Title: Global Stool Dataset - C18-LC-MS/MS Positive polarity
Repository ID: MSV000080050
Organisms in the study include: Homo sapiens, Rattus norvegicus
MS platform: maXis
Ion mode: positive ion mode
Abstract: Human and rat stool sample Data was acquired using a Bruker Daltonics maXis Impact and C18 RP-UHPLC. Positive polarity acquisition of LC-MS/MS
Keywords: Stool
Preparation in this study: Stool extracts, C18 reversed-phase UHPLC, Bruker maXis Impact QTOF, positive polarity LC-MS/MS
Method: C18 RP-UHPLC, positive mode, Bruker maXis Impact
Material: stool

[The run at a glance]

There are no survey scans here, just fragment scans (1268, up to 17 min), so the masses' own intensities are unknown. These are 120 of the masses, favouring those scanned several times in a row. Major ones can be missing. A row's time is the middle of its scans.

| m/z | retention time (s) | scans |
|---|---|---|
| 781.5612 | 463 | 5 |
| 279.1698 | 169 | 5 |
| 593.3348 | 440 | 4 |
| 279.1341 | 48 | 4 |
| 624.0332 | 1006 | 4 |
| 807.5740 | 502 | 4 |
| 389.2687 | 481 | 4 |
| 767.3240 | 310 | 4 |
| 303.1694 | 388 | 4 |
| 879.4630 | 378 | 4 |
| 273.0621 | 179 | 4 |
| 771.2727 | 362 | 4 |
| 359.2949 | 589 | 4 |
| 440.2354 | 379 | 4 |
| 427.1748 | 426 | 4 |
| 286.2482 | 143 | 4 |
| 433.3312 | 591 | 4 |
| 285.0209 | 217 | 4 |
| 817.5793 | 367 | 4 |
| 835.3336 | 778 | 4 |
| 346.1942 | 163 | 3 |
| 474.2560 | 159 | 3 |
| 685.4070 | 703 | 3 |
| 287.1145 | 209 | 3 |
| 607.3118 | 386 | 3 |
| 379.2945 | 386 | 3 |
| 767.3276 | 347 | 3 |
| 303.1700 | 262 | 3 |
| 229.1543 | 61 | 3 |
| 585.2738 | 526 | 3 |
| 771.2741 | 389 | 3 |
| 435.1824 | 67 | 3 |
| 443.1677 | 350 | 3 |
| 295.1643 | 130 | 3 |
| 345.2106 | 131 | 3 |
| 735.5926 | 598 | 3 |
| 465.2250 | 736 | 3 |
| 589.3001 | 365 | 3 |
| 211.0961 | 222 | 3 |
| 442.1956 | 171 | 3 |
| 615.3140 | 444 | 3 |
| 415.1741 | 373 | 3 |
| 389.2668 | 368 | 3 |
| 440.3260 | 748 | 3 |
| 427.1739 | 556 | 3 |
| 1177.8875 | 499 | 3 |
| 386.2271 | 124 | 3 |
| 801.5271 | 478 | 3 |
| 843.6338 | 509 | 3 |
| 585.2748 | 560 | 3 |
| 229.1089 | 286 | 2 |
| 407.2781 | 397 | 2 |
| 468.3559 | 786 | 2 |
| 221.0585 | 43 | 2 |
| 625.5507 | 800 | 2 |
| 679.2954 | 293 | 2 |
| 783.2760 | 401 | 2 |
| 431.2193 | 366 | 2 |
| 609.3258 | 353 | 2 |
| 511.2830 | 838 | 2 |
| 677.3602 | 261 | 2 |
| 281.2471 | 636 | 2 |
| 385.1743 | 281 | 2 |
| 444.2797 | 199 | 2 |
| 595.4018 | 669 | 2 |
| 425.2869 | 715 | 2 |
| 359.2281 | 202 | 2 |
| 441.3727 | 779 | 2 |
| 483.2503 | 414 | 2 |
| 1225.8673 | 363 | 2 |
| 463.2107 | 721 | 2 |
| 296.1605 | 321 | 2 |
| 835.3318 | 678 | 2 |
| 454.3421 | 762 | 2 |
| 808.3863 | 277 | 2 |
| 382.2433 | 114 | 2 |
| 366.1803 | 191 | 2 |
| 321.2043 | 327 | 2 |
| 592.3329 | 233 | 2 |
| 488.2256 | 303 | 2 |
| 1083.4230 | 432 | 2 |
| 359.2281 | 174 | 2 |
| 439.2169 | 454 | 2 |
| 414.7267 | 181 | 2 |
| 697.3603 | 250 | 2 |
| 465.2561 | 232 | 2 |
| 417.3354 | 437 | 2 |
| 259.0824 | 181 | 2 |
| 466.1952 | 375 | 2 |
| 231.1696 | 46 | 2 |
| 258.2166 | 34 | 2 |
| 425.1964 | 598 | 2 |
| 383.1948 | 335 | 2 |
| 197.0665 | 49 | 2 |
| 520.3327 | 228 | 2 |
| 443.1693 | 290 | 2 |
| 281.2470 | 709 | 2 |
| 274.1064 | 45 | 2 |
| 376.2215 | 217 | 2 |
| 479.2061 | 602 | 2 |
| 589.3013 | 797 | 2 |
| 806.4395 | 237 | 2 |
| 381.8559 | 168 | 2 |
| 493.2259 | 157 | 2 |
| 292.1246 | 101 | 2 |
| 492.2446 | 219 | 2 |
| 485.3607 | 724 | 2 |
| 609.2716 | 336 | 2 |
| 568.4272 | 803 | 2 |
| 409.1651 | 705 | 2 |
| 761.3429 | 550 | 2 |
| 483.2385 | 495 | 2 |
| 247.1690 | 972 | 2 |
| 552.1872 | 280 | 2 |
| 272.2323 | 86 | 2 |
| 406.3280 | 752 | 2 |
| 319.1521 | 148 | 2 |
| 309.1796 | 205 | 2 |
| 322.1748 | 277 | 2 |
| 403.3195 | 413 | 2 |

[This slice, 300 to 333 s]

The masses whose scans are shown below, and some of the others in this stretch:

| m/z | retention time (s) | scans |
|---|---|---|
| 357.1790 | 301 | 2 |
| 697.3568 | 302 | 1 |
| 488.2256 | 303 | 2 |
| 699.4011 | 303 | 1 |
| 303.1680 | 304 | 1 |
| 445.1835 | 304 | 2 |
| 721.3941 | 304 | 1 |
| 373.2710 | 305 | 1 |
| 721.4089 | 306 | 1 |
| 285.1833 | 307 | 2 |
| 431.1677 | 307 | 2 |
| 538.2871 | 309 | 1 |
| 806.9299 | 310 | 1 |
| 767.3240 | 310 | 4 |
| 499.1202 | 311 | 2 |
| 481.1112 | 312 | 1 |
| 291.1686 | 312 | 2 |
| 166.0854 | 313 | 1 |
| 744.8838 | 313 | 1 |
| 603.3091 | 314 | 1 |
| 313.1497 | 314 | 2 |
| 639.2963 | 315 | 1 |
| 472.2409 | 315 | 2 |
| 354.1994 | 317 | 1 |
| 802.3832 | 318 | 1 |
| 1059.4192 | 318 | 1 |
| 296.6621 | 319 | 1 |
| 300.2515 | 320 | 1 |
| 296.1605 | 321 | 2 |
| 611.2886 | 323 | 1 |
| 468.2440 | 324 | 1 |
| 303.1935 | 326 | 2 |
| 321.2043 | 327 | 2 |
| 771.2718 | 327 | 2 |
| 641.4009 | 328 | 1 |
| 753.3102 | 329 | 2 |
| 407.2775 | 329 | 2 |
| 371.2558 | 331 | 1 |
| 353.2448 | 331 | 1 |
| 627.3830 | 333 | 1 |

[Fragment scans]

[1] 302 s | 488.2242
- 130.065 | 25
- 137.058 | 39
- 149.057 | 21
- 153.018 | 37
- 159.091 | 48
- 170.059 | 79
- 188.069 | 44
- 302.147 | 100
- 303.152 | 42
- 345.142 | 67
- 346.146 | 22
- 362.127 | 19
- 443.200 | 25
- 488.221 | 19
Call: Neutral losses: CH3NO to 443.200. By mass alone: 130.065 C9H8N+. Often a marker: 130.065 (indole methylene); isomers are possible.

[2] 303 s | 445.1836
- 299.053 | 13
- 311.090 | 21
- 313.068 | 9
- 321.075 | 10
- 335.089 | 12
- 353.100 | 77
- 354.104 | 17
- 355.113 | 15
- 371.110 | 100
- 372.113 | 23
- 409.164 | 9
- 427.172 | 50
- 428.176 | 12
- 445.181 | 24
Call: Likely formula C24H28O8 ([M+H]+, ion C24H29O8+). Class: Benzopyrans.
Fragment ions: 299.053 C16H11O6+ (loss of C8H18O2); 311.090 C18H15O5+ (loss of C6H14O3); 313.068 C17H13O6+ (loss of C7H16O2); 371.110 C20H19O7+ (loss of C4H10O); 409.164 C24H25O6+ (loss of 2 H2O); 427.172 C24H27O7+ (loss of H2O); 445.181 C24H29O8+ precursor

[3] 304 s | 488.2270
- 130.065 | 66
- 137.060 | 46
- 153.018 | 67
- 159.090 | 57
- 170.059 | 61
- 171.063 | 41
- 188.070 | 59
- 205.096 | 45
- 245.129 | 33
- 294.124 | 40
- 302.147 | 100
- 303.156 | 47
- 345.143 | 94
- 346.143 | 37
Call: Ion formula probably C27H30N5O4+.
Structure candidates for C27H29N5O4 [M+H]+, most likely first: NC(Cc1c[nH]c2ccccc12)C(=O)N1CCCC1C(=O)NC(Cc1c[nH]c2ccccc12)C(=O)O 39%; none of these 61%
Fragment ions: 130.065 C9H8N+; 137.060 C8H9O2+; 153.018 C7H5O4+; 159.090 C10H11N2+; 170.059 C11H8NO+; 171.063 C6H9N3O3+•; 188.070 C11H10NO2+; 205.096 C11H13N2O2+; 245.129 C14H17N2O2+; 302.147 C16H20N3O3+ (loss of C11H10N2O); 346.143 C22H20NO3+ (loss of C5H10N4O)

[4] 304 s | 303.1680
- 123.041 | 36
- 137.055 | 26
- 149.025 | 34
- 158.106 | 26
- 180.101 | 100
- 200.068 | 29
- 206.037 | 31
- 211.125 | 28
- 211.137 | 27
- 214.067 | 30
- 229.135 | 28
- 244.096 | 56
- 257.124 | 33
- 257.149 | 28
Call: Ion formula probably C17H23N2O3+. This scan alone may not settle the call. Some main peaks are unassigned, so the spectrum may be mixed.

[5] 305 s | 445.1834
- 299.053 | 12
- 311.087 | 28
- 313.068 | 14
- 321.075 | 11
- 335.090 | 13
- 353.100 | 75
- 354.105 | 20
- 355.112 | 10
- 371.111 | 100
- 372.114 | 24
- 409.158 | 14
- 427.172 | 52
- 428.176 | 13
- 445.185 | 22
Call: Likely formula C24H28O8 ([M+H]+, ion C24H29O8+).

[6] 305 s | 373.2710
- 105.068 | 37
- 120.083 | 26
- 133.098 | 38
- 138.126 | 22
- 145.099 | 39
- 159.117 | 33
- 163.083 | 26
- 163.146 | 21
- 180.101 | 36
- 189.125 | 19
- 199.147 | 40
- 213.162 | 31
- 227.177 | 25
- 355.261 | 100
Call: Ion formula probably C24H37O3+. Some main peaks are unassigned, so the spectrum may be mixed.

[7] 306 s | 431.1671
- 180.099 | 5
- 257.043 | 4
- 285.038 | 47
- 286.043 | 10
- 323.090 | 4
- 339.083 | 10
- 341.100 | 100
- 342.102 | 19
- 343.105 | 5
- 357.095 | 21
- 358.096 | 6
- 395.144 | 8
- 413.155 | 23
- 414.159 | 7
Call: Likely formula C23H26O8 ([M+H]+, ion C23H27O8+). Class: Benzopyrans.
Fragment ions: 257.043 C14H9O5+ (loss of C9H18O3); 285.038 C15H9O6+ (loss of C8H18O2); 341.100 C19H17O6+ (loss of C4H10O2); 357.095 C19H17O7+ (loss of C4H10O); 413.155 C23H25O7+ (loss of H2O)

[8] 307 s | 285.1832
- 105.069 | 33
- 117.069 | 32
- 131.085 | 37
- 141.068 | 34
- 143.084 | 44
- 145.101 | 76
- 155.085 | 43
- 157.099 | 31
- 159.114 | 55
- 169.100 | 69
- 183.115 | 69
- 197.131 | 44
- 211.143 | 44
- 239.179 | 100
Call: The ion is C19H25O2+.
Fragment ions: 105.069 C8H9+ (loss of C11H16O2); 117.069 C9H9+ (loss of C10H16O2); 131.085 C10H11+ (loss of C9H14O2); 143.084 C11H11+ (loss of C8H14O2); 145.101 C11H13+ (loss of C8H12O2); 155.085 C12H11+ (loss of C7H14O2); 169.100 C13H13+ (loss of C6H12O2); 183.115 C14H15+ (loss of C5H10O2); 197.131 C15H17+ (loss of C4H8O2); 239.179 C18H23+ (loss of CH2O2)

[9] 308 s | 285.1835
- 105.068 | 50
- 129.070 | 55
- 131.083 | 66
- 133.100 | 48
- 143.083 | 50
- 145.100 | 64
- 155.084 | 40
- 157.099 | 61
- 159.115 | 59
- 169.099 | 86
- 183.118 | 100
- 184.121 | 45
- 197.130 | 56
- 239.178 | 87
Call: The ion is C19H25O2+. This scan alone may not settle the call.

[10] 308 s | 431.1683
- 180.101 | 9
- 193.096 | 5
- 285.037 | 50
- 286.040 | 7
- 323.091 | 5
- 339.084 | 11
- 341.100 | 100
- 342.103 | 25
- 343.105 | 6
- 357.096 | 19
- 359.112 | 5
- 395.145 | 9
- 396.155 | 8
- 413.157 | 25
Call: Likely formula C23H26O8 ([M+H]+, ion C23H27O8+). Class: Benzopyrans.
Fragment ions: 285.037 C15H9O6+ (loss of C8H18O2); 341.100 C19H17O6+ (loss of C4H10O2); 357.096 C19H17O7+ (loss of C4H10O); 359.112 C19H19O7+ (loss of C4H8O); 395.145 C23H23O6+ (loss of 2 H2O); 413.157 C23H25O7+ (loss of H2O)

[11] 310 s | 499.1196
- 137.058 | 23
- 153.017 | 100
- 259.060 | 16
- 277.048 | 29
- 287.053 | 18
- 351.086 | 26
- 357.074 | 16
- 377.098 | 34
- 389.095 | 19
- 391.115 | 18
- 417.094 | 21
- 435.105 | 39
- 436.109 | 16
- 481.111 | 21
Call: Likely formula C25H22O11 ([M+H]+, ion C25H23O11+).
Structure candidates for C25H22O11 [M+H]+, most likely first: Silyamandin, COc1cc(C2C(C(=O)O)C=C(C3Oc4cc(O)cc(O)c4C(=O)C3O)C3C(=O)OCC32)ccc1O 25%; none of these 75%
Fragment ions: 137.058 C8H9O2+; 153.017 C7H5O4+; 259.060 C14H11O5+; 277.048 C17H9O4+; 287.053 C15H11O6+; 351.086 C20H15O6+ (loss of C5H8O5); 357.074 C22H13O5+; 377.098 C22H17O6+ (loss of C3H6O5); 391.115 C23H19O6+ (loss of C2H4O5); 417.094 C24H17O7+; 435.105 C24H19O8+ (loss of CH2O2 + H2O); 481.111 C25H21O10+ (loss of H2O)

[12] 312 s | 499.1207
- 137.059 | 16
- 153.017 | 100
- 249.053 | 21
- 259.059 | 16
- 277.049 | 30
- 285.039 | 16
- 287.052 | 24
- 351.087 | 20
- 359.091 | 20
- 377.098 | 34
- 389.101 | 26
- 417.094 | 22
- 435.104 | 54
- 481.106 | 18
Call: Likely formula C25H22O11 ([M+H]+, ion C25H23O11+).
Structure candidates for C25H22O11 [M+H]+, most likely first: Silyamandin, COc1cc(C2C(C(=O)O)C=C(C3Oc4cc(O)cc(O)c4C(=O)C3O)C3C(=O)OCC32)ccc1O 25%; none of these 75%
Fragment ions: 137.059 C8H9O2+; 153.017 C7H5O4+; 249.053 C16H9O3+; 259.059 C14H11O5+; 277.049 C17H9O4+; 285.039 C15H9O6+; 287.052 C15H11O6+; 359.091 C22H15O5+ (loss of C3H8O6); 377.098 C22H17O6+ (loss of C3H6O5); 389.101 C23H17O6+ (loss of C2H6O5); 417.094 C24H17O7+; 435.104 C24H19O8+ (loss of CH2O2 + H2O)

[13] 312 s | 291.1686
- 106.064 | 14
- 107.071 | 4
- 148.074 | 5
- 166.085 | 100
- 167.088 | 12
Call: Ion formula probably C16H23N2O3+. Class: Benzene and substituted derivatives.
Structure candidates for C16H22N2O3 [M+H]+, most likely first: 3-[N-(cyclohexylcarbamoyl)anilino]propanoic acid, O=C(O)CCN(C(=O)NC1CCCCC1)c1ccccc1 7%; 3-[N-(cyclopentylmethylcarbamoyl)anilino]propanoic acid, O=C(O)CCN(C(=O)NCC1CCCC1)c1ccccc1 4%; none of these 89%
Fragment ions: 106.064 C7H8N+ (loss of C9H15NO3); 148.074 C9H10NO+ (loss of C7H13NO2); 166.085 C9H12NO2+ (loss of C7H11NO)

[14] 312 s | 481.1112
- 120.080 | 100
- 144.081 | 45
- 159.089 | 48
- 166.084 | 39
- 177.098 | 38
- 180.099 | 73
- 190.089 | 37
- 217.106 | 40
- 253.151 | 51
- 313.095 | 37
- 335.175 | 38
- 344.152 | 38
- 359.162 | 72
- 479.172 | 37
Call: By mass alone: 144.081 C10H10N+, 120.080 C8H10N+. Often a marker: 120.080 (phenylalanine immonium); isomers are possible.

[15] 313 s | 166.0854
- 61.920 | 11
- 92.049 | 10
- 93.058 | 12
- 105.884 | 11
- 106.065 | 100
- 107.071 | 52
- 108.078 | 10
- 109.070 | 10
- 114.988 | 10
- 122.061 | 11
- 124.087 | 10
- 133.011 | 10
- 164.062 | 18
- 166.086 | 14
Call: Likely formula C9H11NO2 ([M+H]+, ion C9H12NO2+).
Fragment ions: 92.049 C6H6N+ (loss of C3H6O2); 93.058 C6H7N+•; 106.065 C7H8N+ (loss of C2H4O2); 107.071 C7H9N+•; 166.086 C9H12NO2+ precursor

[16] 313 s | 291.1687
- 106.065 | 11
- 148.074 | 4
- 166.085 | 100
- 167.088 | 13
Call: Ion formula probably C16H23N2O3+. Class: Benzene and substituted derivatives.
Structure candidates for C16H22N2O3 [M+H]+, most likely first: 3-[N-(cyclohexylcarbamoyl)anilino]propanoic acid, O=C(O)CCN(C(=O)NC1CCCCC1)c1ccccc1 7%; 3-[N-(cyclopentylmethylcarbamoyl)anilino]propanoic acid, O=C(O)CCN(C(=O)NCC1CCCC1)c1ccccc1 4%; none of these 89%
Fragment ions: 106.065 C7H8N+ (loss of C9H15NO3); 166.085 C9H12NO2+ (loss of C7H11NO)

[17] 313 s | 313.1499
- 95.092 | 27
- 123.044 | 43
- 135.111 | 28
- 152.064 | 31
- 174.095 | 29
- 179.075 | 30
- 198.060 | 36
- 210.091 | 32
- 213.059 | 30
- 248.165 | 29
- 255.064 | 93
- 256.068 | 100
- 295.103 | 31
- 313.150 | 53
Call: Ion formula probably C16H22N2NaO3+. Another ion of the same compound would help confirm this. Some main peaks are unassigned, so the spectrum may be mixed.

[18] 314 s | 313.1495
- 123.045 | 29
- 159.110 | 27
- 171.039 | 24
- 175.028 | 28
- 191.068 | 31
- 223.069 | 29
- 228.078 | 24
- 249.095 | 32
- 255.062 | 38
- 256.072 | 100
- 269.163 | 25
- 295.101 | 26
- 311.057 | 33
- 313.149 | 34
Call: Ion formula probably C16H22N2NaO3+. Another ion of the same compound would help confirm this. Some main peaks are unassigned, so the spectrum may be mixed.

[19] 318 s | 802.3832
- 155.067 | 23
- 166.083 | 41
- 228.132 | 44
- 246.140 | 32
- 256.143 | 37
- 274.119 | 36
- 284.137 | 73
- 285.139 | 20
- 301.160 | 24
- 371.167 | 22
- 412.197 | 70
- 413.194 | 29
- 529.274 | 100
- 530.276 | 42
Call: Likely formula C40H51N9O9 ([M+H]+, ion C40H52N9O9+). Class: Carboxylic acids and derivatives.
Structure candidates for C40H51N9O9 [M+H]+, most likely first: CC(C)C(NC(=O)C(CCC(N)=O)NC(=O)C(Cc1c[nH]c2ccccc12)NC(=O)C1CCCN1C(=O)C(Cc1c[nH]c2ccccc12)NC(=O)C(N)CO)C(=O)O (in silico) 18%; none of these 82%
Fragment ions: 228.132 C10H18N3O3+; 256.143 C15H18N3O+

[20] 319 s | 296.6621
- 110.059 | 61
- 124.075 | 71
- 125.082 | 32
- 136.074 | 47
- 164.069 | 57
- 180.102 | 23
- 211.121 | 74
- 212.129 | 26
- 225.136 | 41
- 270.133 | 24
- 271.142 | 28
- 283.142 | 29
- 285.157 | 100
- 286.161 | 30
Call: No confident match or formula.

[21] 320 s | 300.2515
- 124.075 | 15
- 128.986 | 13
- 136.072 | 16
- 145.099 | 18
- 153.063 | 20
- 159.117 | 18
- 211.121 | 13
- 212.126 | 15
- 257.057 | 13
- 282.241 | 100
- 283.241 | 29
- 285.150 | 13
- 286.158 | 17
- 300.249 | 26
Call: Ion formula probably C17H34NO3+. Some main peaks are unassigned, so the spectrum may be mixed.

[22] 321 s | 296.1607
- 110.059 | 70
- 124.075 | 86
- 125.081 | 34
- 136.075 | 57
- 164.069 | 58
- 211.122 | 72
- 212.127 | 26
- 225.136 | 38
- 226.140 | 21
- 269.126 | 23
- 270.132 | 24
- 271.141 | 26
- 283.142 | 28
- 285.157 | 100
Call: Unassigned.

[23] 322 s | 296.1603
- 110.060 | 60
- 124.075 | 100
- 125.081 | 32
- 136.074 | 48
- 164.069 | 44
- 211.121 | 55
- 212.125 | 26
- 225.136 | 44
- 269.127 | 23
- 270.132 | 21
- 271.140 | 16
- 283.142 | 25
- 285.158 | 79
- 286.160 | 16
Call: No confident match or formula.

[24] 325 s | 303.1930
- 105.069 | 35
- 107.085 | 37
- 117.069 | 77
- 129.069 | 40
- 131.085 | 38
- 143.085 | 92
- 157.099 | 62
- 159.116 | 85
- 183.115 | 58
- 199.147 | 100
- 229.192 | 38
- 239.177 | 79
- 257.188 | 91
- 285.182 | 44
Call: Level 3: related to the [M+H]+ ion of a known compound, CC=C(C)C1C(C)=CC2C(O)CCC(C)C2C1=CC=CCC(=O)O, with -C2H4 (-28.0313 Da). 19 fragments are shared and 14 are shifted. Formula C19H26O3, [M+H]+. Treat the relationship as a lead only.
Fragment ions: 105.069 C8H9+ (loss of C11H18O3); 107.085 C8H11+ (loss of C11H16O3); 117.069 C9H9+ (loss of C10H18O3); 129.069 C10H9+ (loss of C9H18O3); 131.085 C10H11+ (loss of C9H16O3); 143.085 C11H11+ (loss of C8H16O3); 159.116 C12H15+ (loss of C7H12O3); 183.115 C14H15+ (loss of C5H12O3); 199.147 C15H19+ (loss of C4H8O3); 239.177 C18H23+ (loss of CH2O2 + H2O); 257.188 C18H25O+ (loss of CH2O2); 285.182 C19H25O2+ (loss of H2O)

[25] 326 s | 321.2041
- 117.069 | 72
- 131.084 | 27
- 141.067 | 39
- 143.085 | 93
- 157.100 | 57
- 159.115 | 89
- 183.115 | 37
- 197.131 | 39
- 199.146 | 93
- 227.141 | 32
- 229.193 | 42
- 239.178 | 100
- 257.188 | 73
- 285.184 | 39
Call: Likely formula C19H28O4 ([M+H]+, ion C19H29O4+).
Fragment ions: 117.069 C9H9+; 131.084 C10H11+ (loss of C9H18O4); 143.085 C11H11+ (loss of C8H18O4); 157.100 C12H13+ (loss of C7H16O4); 159.115 C12H15+ (loss of C7H14O4); 199.146 C15H19+ (loss of C4H10O4); 227.141 C16H19O+; 229.193 C17H25+ (loss of C2H4O4); 239.178 C18H23+; 257.188 C18H25O+ (loss of CH2O2 + H2O); 285.184 C19H25O2+ (loss of 2 H2O)

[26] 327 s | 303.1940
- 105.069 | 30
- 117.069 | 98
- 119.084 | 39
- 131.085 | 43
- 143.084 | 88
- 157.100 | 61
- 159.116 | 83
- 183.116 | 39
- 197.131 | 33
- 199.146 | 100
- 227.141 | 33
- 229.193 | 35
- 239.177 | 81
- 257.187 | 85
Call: Elutes with scan 25, and together they fit one molecule, C19H28O4, as [M+H]+ there and [M+H-H2O]+ here. The ion is then C19H27O3+.
Fragment ions: 105.069 C8H9+ (loss of C11H18O3); 117.069 C9H9+ (loss of C10H18O3); 131.085 C10H11+ (loss of C9H16O3); 143.084 C11H11+ (loss of C8H16O3); 157.100 C12H13+ (loss of C7H14O3); 159.116 C12H15+ (loss of C7H12O3); 183.116 C14H15+ (loss of C5H12O3); 197.131 C15H17+ (loss of C4H10O3); 199.146 C15H19+ (loss of C4H8O3); 229.193 C17H25+ (loss of C2H2O3); 239.177 C18H23+ (loss of CH2O2 + H2O); 257.187 C18H25O+ (loss of CH2O2)

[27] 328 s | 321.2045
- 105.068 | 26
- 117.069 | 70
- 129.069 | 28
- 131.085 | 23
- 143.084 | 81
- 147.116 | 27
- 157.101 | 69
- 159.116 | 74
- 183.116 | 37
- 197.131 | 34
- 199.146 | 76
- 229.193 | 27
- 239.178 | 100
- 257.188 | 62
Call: Likely formula C19H28O4 ([M+H]+, ion C19H29O4+).
Fragment ions: 105.068 C8H9+; 117.069 C9H9+; 129.069 C10H9+ (loss of C9H20O4); 131.085 C10H11+ (loss of C9H18O4); 143.084 C11H11+ (loss of C8H18O4); 147.116 C11H15+ (loss of C8H14O4); 157.101 C12H13+ (loss of C7H16O4); 159.116 C12H15+ (loss of C7H14O4); 199.146 C15H19+ (loss of C4H10O4); 229.193 C17H25+ (loss of C2H4O4); 239.178 C18H23+; 257.188 C18H25O+ (loss of CH2O2 + H2O)

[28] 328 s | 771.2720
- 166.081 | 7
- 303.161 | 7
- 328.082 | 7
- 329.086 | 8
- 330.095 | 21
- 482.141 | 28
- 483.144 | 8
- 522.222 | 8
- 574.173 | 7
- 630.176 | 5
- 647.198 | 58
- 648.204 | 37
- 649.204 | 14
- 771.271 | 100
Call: Unknown.

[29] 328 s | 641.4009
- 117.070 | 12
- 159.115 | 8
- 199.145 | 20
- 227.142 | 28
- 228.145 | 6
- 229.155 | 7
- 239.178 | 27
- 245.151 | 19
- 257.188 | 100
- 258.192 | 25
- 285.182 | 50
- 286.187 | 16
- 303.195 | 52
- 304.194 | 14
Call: Comes out with scan 25, and the two masses fit one molecule, C19H28O4, as [M+H]+ there and [2M+H]+ here. That would make the ion C38H57O8+.
Fragment ions: 117.070 C9H9+; 159.115 C12H15+; 227.142 C16H19O+; 239.178 C18H23+; 245.151 C16H21O2+; 257.188 C18H25O+; 285.182 C19H25O2+; 303.195 C19H27O3+

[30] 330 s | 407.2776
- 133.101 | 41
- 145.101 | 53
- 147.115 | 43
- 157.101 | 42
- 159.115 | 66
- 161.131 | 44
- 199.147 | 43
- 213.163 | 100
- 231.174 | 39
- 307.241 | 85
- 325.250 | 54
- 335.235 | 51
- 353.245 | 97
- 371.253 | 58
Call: [M+H]+ of 3-alpha-7-beta-12-keto (C24H38O5); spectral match. CC(CCC(=O)O)C1CCC2C3C(O)CC4CC(O)CCC4(C)C3CC(=O)C12C. Class: Steroids and steroid derivatives.
Fragment ions: 133.101 C10H13+; 145.101 C11H13+; 147.115 C11H15+; 157.101 C12H13+; 159.115 C12H15+; 161.131 C12H17+; 199.147 C15H19+; 213.163 C16H21+ (loss of C8H18O5); 231.174 C16H23O+ (loss of C8H16O4); 307.241 C23H31+; 325.250 C23H33O+; 335.235 C24H31O+; 353.245 C24H33O2+ (loss of 3 H2O)

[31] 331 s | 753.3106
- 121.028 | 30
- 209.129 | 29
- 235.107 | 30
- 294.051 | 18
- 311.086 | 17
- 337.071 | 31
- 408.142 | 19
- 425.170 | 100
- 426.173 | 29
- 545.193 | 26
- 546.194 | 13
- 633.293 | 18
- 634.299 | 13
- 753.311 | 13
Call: Unknown.

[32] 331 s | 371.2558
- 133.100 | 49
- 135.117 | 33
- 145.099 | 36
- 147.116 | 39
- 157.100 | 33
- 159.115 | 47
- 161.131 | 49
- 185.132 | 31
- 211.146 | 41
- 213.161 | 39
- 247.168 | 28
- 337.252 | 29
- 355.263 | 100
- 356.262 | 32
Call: Comes out with scan 30, and together they fit one molecule, C24H38O5, as [M+H]+ there and [M+H-2H2O]+ here. That would make the ion C24H35O3+.
Fragment ions: 133.100 C10H13+; 147.116 C11H15+; 157.100 C12H13+; 159.115 C12H15+; 161.131 C12H17+; 185.132 C14H17+ (loss of C10H18O3); 211.146 C16H19+ (loss of C8H16O3); 213.161 C16H21+ (loss of C8H14O3); 247.168 C16H23O2+ (loss of C8H12O)

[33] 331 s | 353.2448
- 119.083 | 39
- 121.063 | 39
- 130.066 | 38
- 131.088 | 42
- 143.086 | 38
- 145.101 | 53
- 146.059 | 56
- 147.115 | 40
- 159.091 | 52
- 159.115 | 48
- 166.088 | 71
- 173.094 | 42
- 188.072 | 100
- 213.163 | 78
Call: Ion formula probably C24H33O2+. Another ion of the same compound would help confirm this. Some main peaks are unassigned, so the spectrum may be mixed.

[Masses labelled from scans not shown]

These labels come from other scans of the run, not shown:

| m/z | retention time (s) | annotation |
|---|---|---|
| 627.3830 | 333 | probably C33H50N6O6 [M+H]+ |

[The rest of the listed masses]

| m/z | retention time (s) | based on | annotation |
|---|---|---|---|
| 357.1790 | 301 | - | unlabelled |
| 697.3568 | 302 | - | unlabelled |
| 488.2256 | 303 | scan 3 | tentatively C27H30N5O4+ |
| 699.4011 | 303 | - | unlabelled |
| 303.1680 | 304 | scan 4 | tentatively C17H23N2O3+ (the spectrum may be mixed) |
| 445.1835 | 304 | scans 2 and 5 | probably C24H28O8 [M+H]+ |
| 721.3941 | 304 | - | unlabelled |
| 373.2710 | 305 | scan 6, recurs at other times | tentatively C24H37O3+ (the spectrum may be mixed) (perhaps background, or a peak's tail) |
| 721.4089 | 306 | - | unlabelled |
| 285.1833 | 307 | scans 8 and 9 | C19H25O2+ |
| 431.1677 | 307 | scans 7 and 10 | probably C23H26O8 [M+H]+ |
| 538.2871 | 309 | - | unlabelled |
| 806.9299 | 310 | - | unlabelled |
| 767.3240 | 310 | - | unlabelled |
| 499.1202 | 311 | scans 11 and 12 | probably C25H22O11 [M+H]+ |
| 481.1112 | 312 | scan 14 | unlabelled |
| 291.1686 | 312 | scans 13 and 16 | tentatively C16H23N2O3+ |
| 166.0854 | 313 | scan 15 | probably C9H11NO2 [M+H]+ |
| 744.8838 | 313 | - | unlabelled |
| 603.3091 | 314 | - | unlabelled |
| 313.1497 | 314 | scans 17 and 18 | tentatively C16H22N2NaO3+ (the spectrum may be mixed) |
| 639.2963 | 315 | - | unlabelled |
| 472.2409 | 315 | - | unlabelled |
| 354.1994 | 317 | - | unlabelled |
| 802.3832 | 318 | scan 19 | probably C40H51N9O9 [M+H]+ |
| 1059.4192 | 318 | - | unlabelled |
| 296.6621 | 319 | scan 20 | unlabelled |
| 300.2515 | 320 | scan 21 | tentatively C17H34NO3+ (the spectrum may be mixed) |
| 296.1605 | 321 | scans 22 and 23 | unlabelled |
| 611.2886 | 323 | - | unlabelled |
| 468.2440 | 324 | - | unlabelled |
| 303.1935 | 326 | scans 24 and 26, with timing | probably [M+H-H2O]+ of the molecule that gives 321.2043 (C19H28O4) |
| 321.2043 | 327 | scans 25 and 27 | probably C19H28O4 [M+H]+ |
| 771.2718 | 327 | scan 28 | unlabelled |
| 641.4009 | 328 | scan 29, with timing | probably [2M+H]+ of the molecule that gives 321.2043 (C19H28O4) |
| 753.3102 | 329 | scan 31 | unlabelled |
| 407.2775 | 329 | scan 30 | putatively 3-alpha-7-beta-12-keto, C24H38O5 [M+H]+ |
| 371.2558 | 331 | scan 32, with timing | probably [M+H-2H2O]+ of the molecule that gives 407.2775 (putatively 3-alpha-7-beta-12-keto) |
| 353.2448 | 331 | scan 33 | tentatively C24H33O2+ (the spectrum may be mixed) |

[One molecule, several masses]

- At 327 s, 3 masses probably come from one molecule, C19H28O4: 321.2043 [M+H]+, 303.1935 [M+H-H2O]+ and 641.4009 [2M+H]+.
- At 329 s, 2 masses probably come from one molecule, putatively 3-alpha-7-beta-12-keto (C24H38O5): 407.2775 [M+H]+ and 371.2558 [M+H-2H2O]+.